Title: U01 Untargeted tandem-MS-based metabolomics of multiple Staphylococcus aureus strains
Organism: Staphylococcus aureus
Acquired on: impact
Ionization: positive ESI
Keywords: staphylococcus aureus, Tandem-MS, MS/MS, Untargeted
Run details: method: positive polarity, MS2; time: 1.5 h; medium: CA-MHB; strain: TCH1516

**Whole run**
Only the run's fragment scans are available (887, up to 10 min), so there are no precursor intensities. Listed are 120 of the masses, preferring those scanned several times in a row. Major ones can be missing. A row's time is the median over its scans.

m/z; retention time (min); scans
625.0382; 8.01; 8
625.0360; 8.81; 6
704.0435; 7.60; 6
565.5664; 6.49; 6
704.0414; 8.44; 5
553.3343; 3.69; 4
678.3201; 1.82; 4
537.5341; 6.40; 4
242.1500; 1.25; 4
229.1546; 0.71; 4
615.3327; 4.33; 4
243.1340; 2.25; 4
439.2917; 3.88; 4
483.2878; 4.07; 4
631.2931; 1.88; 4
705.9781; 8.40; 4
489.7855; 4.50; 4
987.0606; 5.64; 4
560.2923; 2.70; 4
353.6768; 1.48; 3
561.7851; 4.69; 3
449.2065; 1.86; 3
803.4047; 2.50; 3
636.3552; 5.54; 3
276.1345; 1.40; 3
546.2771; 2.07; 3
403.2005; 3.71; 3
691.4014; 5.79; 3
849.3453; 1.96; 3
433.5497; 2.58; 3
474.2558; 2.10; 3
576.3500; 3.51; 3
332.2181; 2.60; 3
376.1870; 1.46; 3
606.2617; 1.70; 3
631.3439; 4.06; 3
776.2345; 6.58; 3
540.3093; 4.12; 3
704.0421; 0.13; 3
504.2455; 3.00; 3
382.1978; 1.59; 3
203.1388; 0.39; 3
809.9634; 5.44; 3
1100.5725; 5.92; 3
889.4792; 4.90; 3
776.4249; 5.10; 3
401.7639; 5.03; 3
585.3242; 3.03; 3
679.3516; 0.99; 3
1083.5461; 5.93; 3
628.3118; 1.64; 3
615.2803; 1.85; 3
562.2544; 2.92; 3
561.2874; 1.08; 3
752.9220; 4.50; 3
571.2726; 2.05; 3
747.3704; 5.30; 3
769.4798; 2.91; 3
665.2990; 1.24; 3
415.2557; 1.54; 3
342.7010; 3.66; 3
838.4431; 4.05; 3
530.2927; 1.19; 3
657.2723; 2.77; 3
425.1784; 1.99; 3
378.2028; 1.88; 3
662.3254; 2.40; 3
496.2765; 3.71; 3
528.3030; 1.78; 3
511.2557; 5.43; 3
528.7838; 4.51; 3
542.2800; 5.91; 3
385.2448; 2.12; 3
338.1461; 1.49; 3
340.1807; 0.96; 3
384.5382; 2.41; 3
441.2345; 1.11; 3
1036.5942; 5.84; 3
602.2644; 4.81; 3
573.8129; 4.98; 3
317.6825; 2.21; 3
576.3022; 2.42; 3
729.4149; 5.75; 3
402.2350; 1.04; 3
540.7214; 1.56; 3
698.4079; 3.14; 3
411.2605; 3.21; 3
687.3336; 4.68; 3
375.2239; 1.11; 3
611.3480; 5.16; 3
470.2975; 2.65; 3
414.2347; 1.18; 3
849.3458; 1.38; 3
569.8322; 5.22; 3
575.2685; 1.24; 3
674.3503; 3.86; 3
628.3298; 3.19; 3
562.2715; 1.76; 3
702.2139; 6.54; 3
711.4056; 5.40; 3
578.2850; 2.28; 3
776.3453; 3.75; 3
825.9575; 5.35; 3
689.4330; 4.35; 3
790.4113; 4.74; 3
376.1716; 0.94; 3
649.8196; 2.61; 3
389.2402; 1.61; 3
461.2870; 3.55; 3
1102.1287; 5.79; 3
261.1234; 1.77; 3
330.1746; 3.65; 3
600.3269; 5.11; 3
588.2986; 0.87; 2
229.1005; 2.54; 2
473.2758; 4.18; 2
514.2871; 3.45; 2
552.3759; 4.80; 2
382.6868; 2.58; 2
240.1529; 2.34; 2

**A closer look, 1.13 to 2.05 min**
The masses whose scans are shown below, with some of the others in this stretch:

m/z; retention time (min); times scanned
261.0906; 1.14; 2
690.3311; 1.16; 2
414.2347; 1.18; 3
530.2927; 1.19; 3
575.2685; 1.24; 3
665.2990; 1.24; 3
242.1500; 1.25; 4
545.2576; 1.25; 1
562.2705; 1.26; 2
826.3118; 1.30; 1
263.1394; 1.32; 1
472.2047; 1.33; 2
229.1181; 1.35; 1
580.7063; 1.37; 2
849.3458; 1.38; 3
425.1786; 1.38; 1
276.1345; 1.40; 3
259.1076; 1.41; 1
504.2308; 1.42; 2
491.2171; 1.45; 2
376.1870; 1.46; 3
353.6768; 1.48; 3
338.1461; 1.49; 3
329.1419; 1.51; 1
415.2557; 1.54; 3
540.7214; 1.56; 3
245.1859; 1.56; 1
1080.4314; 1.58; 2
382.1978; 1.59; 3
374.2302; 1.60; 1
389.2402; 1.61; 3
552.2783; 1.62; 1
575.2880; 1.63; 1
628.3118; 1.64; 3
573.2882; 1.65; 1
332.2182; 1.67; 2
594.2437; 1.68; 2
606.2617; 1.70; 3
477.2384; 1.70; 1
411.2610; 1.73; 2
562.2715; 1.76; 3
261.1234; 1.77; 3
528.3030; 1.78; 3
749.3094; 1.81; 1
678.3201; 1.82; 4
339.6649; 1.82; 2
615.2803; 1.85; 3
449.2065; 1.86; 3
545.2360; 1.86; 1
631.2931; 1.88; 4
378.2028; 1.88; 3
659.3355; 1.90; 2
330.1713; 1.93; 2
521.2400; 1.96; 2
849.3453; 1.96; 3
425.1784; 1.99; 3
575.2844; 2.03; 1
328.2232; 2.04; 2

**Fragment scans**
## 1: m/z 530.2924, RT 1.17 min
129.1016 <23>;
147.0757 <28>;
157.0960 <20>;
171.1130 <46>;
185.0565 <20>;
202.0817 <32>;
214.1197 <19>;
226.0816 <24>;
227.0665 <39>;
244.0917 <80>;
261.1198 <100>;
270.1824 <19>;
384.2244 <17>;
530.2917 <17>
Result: Tentatively CCC(C)C(N)C(=O)NCC(=O)NC(C(=O)NC(CC(N)=O)C(=O)NC(CCC(N)=O)C(=O)O)C(C)C or a related isomer (C22H39N7O8, [M+H]+). Estimated probability 0.51. Class: Polypeptides.
Annotated peaks: 129.1016 C6H13N2O+ | 147.0757 C5H11N2O3+ | 157.0960 C7H13N2O2+ | 171.1130 C8H15N2O2+ | 244.0917 C9H14N3O5+ | 261.1198 C9H17N4O5+ | 384.2244 C17H30N5O5+ loss of C5H10N2O3 | 530.2917 C22H40N7O8+ (precursor)
Possible structures for C22H39N7O8 [M+H]+ (probability): CCC(C)C(N)C(=O)NCC(=O)NC(C(=O)NC(CC(N)=O)C(=O)NC(CCC(N)=O)C(=O)O)C(C)C (0.14) | CC(C)CC(N)C(=O)NCC(=O)NC(C(=O)NC(CC(N)=O)C(=O)NC(CCC(N)=O)C(=O)O)C(C)C (in silico) (0.03) | none of these (0.83)

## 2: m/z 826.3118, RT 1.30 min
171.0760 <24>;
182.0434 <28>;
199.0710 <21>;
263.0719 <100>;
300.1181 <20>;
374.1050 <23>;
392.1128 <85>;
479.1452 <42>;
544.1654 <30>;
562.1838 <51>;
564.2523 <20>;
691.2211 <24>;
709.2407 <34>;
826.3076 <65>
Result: Ion C31H52N7O17S+, likely [M+H]+ of C31H51N7O17S; structure open. Estimated probability 0.76.
Annotated peaks: 171.0760 C7H11N2O3+ | 826.3076 C31H52N7O17S+ (precursor)
Possible structures for C31H51N7O17S [M+H]+ (probability): CC(C)C(NC(=O)C(CCC(=O)O)NC(=O)C(NC(=O)C(CO)NC(=O)C(CCC(=O)O)NC(=O)C(CCS(C)=O)NC(=O)C(N)CC(=O)O)C(C)O)C(=O)O (in silico) (0.10) | none of these (0.90)

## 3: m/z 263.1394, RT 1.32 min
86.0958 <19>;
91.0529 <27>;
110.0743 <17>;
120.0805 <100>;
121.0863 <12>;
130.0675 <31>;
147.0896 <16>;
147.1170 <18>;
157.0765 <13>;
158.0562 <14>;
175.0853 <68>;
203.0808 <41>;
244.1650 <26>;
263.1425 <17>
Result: Ion C14H19N2O3+, likely [M+H]+ of C14H18N2O3; structure open. A better scan would help confirm this. Estimated probability 0.78.
Annotated peaks: 86.0958 C5H12N+ loss of C9H7NO3 | 91.0529 C7H7+ loss of C7H12N2O3 | 120.0805 C8H10N+ loss of C6H9NO3 | 147.1170 C11H15+ loss of C3H4N2O3 | 157.0765 C10H9N2+ loss of C4H10O3 | 175.0853 C10H11N2O+ loss of C4H8O2 | 203.0808 C11H11N2O2+ loss of C3H8O

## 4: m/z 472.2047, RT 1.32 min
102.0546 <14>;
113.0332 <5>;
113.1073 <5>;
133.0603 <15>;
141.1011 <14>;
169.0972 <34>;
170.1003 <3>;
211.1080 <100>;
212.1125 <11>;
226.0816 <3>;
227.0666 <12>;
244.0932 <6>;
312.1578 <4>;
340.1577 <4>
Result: Best ion formula, uncertain: C19H30N5O9+. Estimated probability 0.59.
Annotated peaks: 102.0546 C4H8NO2+ | 113.1073 C6H13N2+ | 133.0603 C4H9N2O3+ | 141.1011 C7H13N2O+ | 169.0972 C8H13N2O2+ | 211.1080 C10H15N2O3+ | 227.0666 C9H11N2O5+ | 244.0932 C9H14N3O5+

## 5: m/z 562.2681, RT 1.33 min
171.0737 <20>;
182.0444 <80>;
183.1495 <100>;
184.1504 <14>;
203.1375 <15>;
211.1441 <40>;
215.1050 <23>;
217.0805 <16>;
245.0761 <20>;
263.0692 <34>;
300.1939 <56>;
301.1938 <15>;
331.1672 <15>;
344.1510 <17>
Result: Ion C23H40N5O11+, likely [M+H]+ of C23H39N5O11; structure open. A better scan would help confirm this. Estimated probability 0.71.
Annotated peaks: 183.1495 C10H19N2O+ | 211.1441 C11H19N2O2+ | 245.0761 C9H13N2O6+ | 263.0692 C17H11O3+

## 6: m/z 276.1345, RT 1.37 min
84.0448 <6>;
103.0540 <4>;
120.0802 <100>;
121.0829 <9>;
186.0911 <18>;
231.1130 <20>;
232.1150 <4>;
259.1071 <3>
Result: Tentatively Cyclo(S-Phe-S-Gln), NC(=O)CCC1NC(=O)C(Cc2ccccc2)NC1=O or a related isomer (C14H17N3O3, [M+H]+). Estimated probability 0.66.
Annotated peaks: 84.0448 C4H6NO+ loss of C10H12N2O2 | 103.0540 C8H7+ loss of C6H11N3O3 | 120.0802 C8H10N+ loss of C6H8N2O3 | 186.0911 C12H12NO+ loss of C2H6N2O2 | 231.1130 C13H15N2O2+ loss of CH3NO

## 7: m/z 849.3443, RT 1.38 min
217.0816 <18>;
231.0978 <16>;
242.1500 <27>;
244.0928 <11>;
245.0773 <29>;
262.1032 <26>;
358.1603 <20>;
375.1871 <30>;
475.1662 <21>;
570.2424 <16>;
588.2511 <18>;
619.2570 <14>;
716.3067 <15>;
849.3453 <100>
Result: Best ion formula, uncertain: C33H53N8O18+. Estimated probability 0.67.
Annotated peaks: 242.1500 C11H20N3O3+ | 849.3453 C33H53N8O18+ (precursor)

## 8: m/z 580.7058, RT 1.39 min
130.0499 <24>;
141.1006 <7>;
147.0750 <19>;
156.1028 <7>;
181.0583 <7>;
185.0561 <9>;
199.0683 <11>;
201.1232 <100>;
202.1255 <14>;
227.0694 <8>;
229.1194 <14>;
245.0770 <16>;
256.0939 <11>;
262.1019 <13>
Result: Low-mass fragments fit 156.1028 C8H14NO2+, 147.0750 C5H11N2O3+, 130.0499 C5H8NO3+.

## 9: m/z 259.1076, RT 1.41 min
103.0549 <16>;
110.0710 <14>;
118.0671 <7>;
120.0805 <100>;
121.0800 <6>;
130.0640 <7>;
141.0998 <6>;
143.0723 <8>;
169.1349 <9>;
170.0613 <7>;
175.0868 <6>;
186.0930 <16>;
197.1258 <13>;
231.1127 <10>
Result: Appears at about the same time as scan 6, and the two masses fit one molecule, C14H17N3O3, as [M+H]+ there and [M+H-NH3]+ here. The ion is then C14H15N2O3+.
Annotated peaks: 103.0549 C8H7+ loss of C6H8N2O3 | 120.0805 C8H10N+ loss of C6H5NO3 | 130.0640 C9H8N+ loss of C5H7NO3 | 170.0613 C11H8NO+ loss of C3H7NO2 | 175.0868 C10H11N2O+ loss of C4H4O2 | 231.1127 C13H15N2O2+ loss of CO

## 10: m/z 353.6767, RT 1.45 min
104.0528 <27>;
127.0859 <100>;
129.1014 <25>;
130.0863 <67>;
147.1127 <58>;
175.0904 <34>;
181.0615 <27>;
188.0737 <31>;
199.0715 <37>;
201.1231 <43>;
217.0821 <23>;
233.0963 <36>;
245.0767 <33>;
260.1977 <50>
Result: No annotation.

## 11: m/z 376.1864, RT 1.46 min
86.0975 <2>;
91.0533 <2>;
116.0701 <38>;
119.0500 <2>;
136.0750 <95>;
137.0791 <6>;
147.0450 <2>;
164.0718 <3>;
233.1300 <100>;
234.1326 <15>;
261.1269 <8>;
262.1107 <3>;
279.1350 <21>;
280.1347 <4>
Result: Tentatively Pro-Tyr-Pro, O=C(NC(Cc1ccc(O)cc1)C(=O)N1CCCC1C(=O)O)C1CCCN1 or a related isomer (C19H25N3O5, [M+H]+). Estimated probability 0.64.
Annotated peaks: 116.0701 C5H10NO2+ | 136.0750 C8H10NO+ | 233.1300 C13H17N2O2+ loss of C6H9NO3 | 279.1350 C14H19N2O4+ loss of C5H7NO | 280.1347 C18H18NO2+

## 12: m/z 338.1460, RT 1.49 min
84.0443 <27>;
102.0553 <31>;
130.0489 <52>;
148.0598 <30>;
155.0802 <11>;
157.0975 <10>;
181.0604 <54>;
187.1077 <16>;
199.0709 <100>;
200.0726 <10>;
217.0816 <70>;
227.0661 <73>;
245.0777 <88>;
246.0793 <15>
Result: Low-mass fragments fit 102.0553 C4H8NO2+, 84.0443 C4H6NO+.

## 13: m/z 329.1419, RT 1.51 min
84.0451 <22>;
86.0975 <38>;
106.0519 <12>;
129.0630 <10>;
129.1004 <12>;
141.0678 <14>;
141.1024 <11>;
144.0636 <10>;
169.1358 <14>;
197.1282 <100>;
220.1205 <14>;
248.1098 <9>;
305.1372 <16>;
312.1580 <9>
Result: Low-mass fragments fit 86.0975 C5H12N+, 84.0451 C4H6NO+.

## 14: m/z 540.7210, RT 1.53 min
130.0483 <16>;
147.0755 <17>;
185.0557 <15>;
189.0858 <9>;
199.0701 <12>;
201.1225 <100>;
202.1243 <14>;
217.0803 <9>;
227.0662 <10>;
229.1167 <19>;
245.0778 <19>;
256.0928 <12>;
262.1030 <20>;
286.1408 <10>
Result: Low-mass fragments fit 147.0755 C5H11N2O3+.

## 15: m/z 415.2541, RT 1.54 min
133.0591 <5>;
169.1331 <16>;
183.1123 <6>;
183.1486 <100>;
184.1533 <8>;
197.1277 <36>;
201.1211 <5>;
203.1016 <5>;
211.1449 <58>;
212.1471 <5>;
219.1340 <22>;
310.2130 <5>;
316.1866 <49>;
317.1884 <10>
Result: Ion C19H35N4O6+, likely [M+H]+ of C19H34N4O6; structure open. Estimated probability 0.90. Class: Polypeptides.
Annotated peaks: 169.1331 C9H17N2O+ | 183.1123 C9H15N2O2+ | 183.1486 C10H19N2O+ | 197.1277 C10H17N2O2+ | 203.1016 C8H15N2O4+ | 211.1449 C11H19N2O2+ | 219.1340 C9H19N2O4+ loss of C10H16N2O2 | 310.2130 C16H28N3O3+ loss of C3H7NO3 | 316.1866 C14H26N3O5+ loss of C5H9NO

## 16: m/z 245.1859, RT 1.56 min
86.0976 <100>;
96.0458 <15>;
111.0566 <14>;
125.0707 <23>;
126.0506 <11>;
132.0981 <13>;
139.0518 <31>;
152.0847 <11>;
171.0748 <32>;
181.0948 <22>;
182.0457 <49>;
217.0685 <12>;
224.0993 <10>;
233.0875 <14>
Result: Best ion formula, uncertain: C12H25N2O3+. Some main peaks are unassigned, so the spectrum may be mixed.

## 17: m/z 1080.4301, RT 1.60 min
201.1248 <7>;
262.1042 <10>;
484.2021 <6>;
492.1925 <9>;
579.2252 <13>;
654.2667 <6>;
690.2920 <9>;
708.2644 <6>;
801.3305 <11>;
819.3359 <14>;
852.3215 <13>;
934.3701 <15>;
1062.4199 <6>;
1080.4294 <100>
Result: Neutral losses: H2O to 1062.4199, C6H10O4 to 934.3701.

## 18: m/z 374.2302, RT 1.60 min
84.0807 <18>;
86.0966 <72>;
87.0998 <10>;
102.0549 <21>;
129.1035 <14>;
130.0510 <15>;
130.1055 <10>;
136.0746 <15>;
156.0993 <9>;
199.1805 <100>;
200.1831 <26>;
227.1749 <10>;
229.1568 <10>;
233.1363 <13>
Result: Ion C17H32N3O6+, likely [M+H]+ of C17H31N3O6; structure open. A better scan would help confirm this. Estimated probability 0.73.
Annotated peaks: 84.0807 C5H10N+ | 86.0966 C5H12N+ | 102.0549 C4H8NO2+ | 129.1035 C6H13N2O+ | 130.0510 C5H8NO3+ | 136.0746 C8H10NO+ | 199.1805 C11H23N2O+ loss of C6H9NO5 | 227.1749 C12H23N2O2+ loss of C5H9NO4
Possible structures for C17H31N3O6 [M+H]+ (probability): Leu-Leu-Glu, CC(C)CC(N)C(=O)NC(CC(C)C)C(=O)NC(CCC(=O)O)C(=O)O (0.15) | Ile-Ile-Glu, CCC(C)C(N)C(=O)NC(C(=O)NC(CCC(=O)O)C(=O)O)C(C)CC (0.06) | Ile-Leu-Glu, CCC(C)C(N)C(=O)NC(CC(C)C)C(=O)NC(CCC(=O)O)C(=O)O (0.06) | Leu-Ile-Glu, CCC(C)C(NC(=O)C(N)CC(C)C)C(=O)NC(CCC(=O)O)C(=O)O (0.03) | Leu-Glu-Leu, CC(C)CC(N)C(=O)NC(CCC(=O)O)C(=O)NC(CC(C)C)C(=O)O (0.03) | none of these (0.67)

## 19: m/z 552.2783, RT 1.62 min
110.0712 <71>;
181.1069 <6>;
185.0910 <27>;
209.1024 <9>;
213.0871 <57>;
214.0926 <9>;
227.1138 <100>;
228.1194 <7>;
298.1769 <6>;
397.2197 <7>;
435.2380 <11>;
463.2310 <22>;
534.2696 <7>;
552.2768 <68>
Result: Ion C24H38N7O8+, likely [M+H]+ of C24H37N7O8; structure open. Estimated probability 0.77.
Annotated peaks: 110.0712 C5H8N3+ | 185.0910 C8H13N2O3+ | 463.2310 C21H31N6O6+ loss of C3H7NO2 | 534.2696 C24H36N7O7+ loss of H2O | 552.2768 C24H38N7O8+ (precursor)

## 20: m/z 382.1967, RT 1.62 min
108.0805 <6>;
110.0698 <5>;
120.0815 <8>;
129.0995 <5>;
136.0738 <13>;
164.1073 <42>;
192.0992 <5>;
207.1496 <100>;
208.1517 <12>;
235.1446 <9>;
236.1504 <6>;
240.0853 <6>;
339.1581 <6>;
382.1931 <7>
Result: Best ion formula, uncertain: C18H28N3O6+. Estimated probability 0.69.
Annotated peaks: 108.0805 C7H10N+ | 110.0698 C5H8N3+ | 120.0815 C8H10N+ | 164.1073 C10H14NO+ | 207.1496 C12H19N2O+ loss of C6H9NO5 | 235.1446 C13H19N2O2+ loss of C5H9NO4 | 236.1504 C10H22NO5+ loss of C8H6N2O | 240.0853 C11H14NO5+ loss of C7H14N2O | 382.1931 C18H28N3O6+ (precursor)

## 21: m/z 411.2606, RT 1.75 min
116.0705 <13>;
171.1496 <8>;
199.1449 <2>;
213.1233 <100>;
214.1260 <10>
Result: Likely CC(C)C(N)C(=O)NC(C(=O)N1CCCC1C(=O)N1CCCC1C(=O)O)C(C)C or a close isomer (C20H34N4O5, [M+H]+). Estimated probability 0.78.
Annotated peaks: 116.0705 C5H10NO2+ | 171.1496 C9H19N2O+ | 213.1233 C10H17N2O3+ loss of C10H18N2O2

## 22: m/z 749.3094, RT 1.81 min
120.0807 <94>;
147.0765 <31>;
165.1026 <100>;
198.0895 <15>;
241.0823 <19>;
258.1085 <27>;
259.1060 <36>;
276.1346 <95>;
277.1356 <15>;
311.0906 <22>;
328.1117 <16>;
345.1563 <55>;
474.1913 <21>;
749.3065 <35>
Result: Best ion formula, uncertain: C32H45N8O13+. Estimated probability 0.59.
Annotated peaks: 120.0807 C8H10N+ | 147.0765 C5H11N2O3+ | 165.1026 C9H13N2O+ | 276.1346 C14H18N3O3+ | 749.3065 C32H45N8O13+ (precursor)
Possible structures for C32H44N8O13 [M+H]+ (probability): C=C(NC(=O)C(CCC(N)=O)NC(=O)C(N)Cc1ccccc1)C(=O)NC(CCC(=O)O)C(=O)NC(CCC(=O)O)C(=O)NC(CCC(N)=O)C(=O)O (in silico) (0.12) | none of these (0.88)

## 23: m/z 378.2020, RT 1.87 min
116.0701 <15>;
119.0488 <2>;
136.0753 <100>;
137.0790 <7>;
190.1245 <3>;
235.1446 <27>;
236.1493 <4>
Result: Likely Tyr-Val-Pro, CC(C)C(NC(=O)C(N)Cc1ccc(O)cc1)C(=O)N1CCCC1C(=O)O or a close isomer (C19H27N3O5, [M+H]+). Estimated probability 0.79.
Annotated peaks: 116.0701 C5H10NO2+ | 136.0753 C8H10NO+ | 235.1446 C13H19N2O2+ loss of C6H9NO3

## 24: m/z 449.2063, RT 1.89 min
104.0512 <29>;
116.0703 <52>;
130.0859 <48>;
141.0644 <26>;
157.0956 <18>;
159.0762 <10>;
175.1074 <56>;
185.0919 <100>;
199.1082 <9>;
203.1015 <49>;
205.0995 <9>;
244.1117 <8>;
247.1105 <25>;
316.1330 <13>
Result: Tentatively CSCCC(NC(=O)C(NC(=O)C(N)C(C)O)C(C)O)C(=O)N1CCCC1C(=O)O or a related isomer (C18H32N4O7S, [M+H]+). Estimated probability 0.59.
Annotated peaks: 116.0703 C5H10NO2+ | 130.0859 C6H12NO2+ | 141.0644 C6H9N2O2+ | 157.0956 C7H13N2O2+ | 159.0762 C6H11N2O3+ | 175.1074 C7H15N2O3+ | 185.0919 C8H13N2O3+ | 199.1082 C9H15N2O3+ | 203.1015 C8H15N2O4+ | 247.1105 C10H19N2O3S+ | 316.1330 C13H22N3O4S+ loss of C5H11NO3

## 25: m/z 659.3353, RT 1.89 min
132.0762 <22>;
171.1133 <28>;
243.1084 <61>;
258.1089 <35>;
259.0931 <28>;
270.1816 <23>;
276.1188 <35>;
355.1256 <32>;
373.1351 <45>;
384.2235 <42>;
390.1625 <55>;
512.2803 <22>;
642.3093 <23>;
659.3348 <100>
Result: Ion C27H47N8O11+, likely [M+H]+ of C27H46N8O11; structure open. Estimated probability 0.89.
Annotated peaks: 132.0762 C4H10N3O2+ | 171.1133 C8H15N2O2+ | 270.1816 C13H24N3O3+ | 373.1351 C14H21N4O8+ | 642.3093 C27H44N7O11+ loss of NH3 | 659.3348 C27H47N8O11+ (precursor)
Possible structures for C27H46N8O11 [M+H]+ (probability): CCC(C)C(N)C(=O)NCC(=O)NC(C(=O)NC(CC(N)=O)C(=O)NC(CCC(N)=O)C(=O)NC(CCC(=O)O)C(=O)O)C(C)C (in silico) (0.16) | none of these (0.84)

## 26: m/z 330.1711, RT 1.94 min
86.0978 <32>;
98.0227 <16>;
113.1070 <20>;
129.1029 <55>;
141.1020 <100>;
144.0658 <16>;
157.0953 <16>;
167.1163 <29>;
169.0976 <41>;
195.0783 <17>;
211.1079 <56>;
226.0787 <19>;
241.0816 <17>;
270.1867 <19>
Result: Low-mass fragments fit 144.0658 C6H10NO3+, 129.1029 C6H13N2O+, 113.1070 C6H13N2+, 86.0978 C5H12N+.

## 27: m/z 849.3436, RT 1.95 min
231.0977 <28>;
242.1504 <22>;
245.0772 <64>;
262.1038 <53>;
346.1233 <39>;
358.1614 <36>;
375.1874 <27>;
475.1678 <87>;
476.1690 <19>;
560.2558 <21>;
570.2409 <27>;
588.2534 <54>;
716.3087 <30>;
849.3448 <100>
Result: Best ion formula, uncertain: C33H53N8O18+. Estimated probability 0.67.
Annotated peaks: 242.1504 C11H20N3O3+ | 849.3448 C33H53N8O18+ (precursor)

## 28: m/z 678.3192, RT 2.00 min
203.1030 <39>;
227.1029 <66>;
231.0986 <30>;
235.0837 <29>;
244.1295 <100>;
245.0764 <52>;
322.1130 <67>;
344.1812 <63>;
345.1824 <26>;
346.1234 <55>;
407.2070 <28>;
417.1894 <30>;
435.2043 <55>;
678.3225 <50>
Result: Best ion formula, uncertain: C29H44N9O10+. A better scan would help confirm this. Estimated probability 0.81.

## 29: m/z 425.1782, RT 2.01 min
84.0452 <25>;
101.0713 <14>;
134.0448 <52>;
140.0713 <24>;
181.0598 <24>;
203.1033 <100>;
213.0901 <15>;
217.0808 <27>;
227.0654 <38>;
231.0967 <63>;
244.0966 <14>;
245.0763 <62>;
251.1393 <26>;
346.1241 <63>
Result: Neutral losses: C12H20O10 to 101.0713. Low-mass fragments fit 101.0713 C4H9N2O+, 84.0452 C4H6NO+.

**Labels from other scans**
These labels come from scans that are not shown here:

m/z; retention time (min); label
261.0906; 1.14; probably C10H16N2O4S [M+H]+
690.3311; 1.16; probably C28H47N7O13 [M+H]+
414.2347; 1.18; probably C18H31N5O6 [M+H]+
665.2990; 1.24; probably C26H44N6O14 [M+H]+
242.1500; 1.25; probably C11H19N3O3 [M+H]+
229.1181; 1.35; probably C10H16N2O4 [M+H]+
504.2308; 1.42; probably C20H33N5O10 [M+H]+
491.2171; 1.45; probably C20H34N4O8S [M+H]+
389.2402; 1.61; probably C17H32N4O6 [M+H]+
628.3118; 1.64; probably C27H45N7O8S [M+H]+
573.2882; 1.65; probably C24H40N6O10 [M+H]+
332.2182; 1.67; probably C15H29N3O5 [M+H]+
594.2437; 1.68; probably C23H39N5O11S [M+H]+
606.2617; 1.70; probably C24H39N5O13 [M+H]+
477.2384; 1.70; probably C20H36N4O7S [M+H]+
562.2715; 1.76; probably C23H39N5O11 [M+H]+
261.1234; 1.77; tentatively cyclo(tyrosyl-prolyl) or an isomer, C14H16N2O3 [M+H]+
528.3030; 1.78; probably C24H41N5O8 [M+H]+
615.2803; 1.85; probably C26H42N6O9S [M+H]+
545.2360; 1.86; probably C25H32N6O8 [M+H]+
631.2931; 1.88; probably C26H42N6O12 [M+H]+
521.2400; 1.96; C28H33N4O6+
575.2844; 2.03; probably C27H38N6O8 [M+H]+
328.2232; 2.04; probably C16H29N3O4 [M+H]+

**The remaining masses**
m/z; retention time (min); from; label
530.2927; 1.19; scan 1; tentatively CCC(C)C(N)C(=O)NCC(=O)NC(C(=O)NC(CC(N)=O)C(=O)NC(CCC(N)=O)C(=O)O)C(C)C or an isomer, C22H39N7O8 [M+H]+
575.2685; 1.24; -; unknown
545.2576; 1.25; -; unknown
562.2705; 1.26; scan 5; probably C23H39N5O11 [M+H]+
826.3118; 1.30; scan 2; probably C31H51N7O17S [M+H]+
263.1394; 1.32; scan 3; probably C14H18N2O3 [M+H]+
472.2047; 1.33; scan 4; tentatively C19H30N5O9+
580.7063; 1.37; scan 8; unknown
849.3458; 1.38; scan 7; tentatively C33H53N8O18+
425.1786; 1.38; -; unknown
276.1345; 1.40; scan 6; tentatively Cyclo(S-Phe-S-Gln) or an isomer, C14H17N3O3 [M+H]+
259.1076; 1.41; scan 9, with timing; probably [M+H-NH3]+ of the molecule that gives 276.1345 (tentatively Cyclo(S-Phe-S-Gln) or an isomer)
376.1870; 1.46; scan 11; tentatively Pro-Tyr-Pro or an isomer, C19H25N3O5 [M+H]+
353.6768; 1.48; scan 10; unknown
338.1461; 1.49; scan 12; unknown
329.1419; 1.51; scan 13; unknown
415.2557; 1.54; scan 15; probably C19H34N4O6 [M+H]+
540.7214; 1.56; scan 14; unknown
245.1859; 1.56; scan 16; tentatively C12H25N2O3+ (the spectrum may be mixed)
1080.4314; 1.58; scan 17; unknown
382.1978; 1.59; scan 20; tentatively C18H28N3O6+
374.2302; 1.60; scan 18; probably C17H31N3O6 [M+H]+
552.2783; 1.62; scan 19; probably C24H37N7O8 [M+H]+
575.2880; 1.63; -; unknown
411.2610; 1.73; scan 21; likely CC(C)C(N)C(=O)NC(C(=O)N1CCCC1C(=O)N1CCCC1C(=O)O)C(C)C or an isomer, C20H34N4O5 [M+H]+
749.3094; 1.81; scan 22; tentatively C32H45N8O13+
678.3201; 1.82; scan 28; tentatively C29H44N9O10+
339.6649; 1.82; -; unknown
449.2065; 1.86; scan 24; tentatively CSCCC(NC(=O)C(NC(=O)C(N)C(C)O)C(C)O)C(=O)N1CCCC1C(=O)O or an isomer, C18H32N4O7S [M+H]+
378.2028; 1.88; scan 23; likely Tyr-Val-Pro or an isomer, C19H27N3O5 [M+H]+
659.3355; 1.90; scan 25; probably C27H46N8O11 [M+H]+
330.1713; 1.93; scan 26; unknown
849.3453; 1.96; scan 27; tentatively C33H53N8O18+
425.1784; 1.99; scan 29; unknown

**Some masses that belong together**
- At 1.40 min, 2 masses probably come from one molecule, tentatively Cyclo(S-Phe-S-Gln) or an isomer (C14H17N3O3): 276.1345 [M+H]+ and 259.1076 [M+H-NH3]+.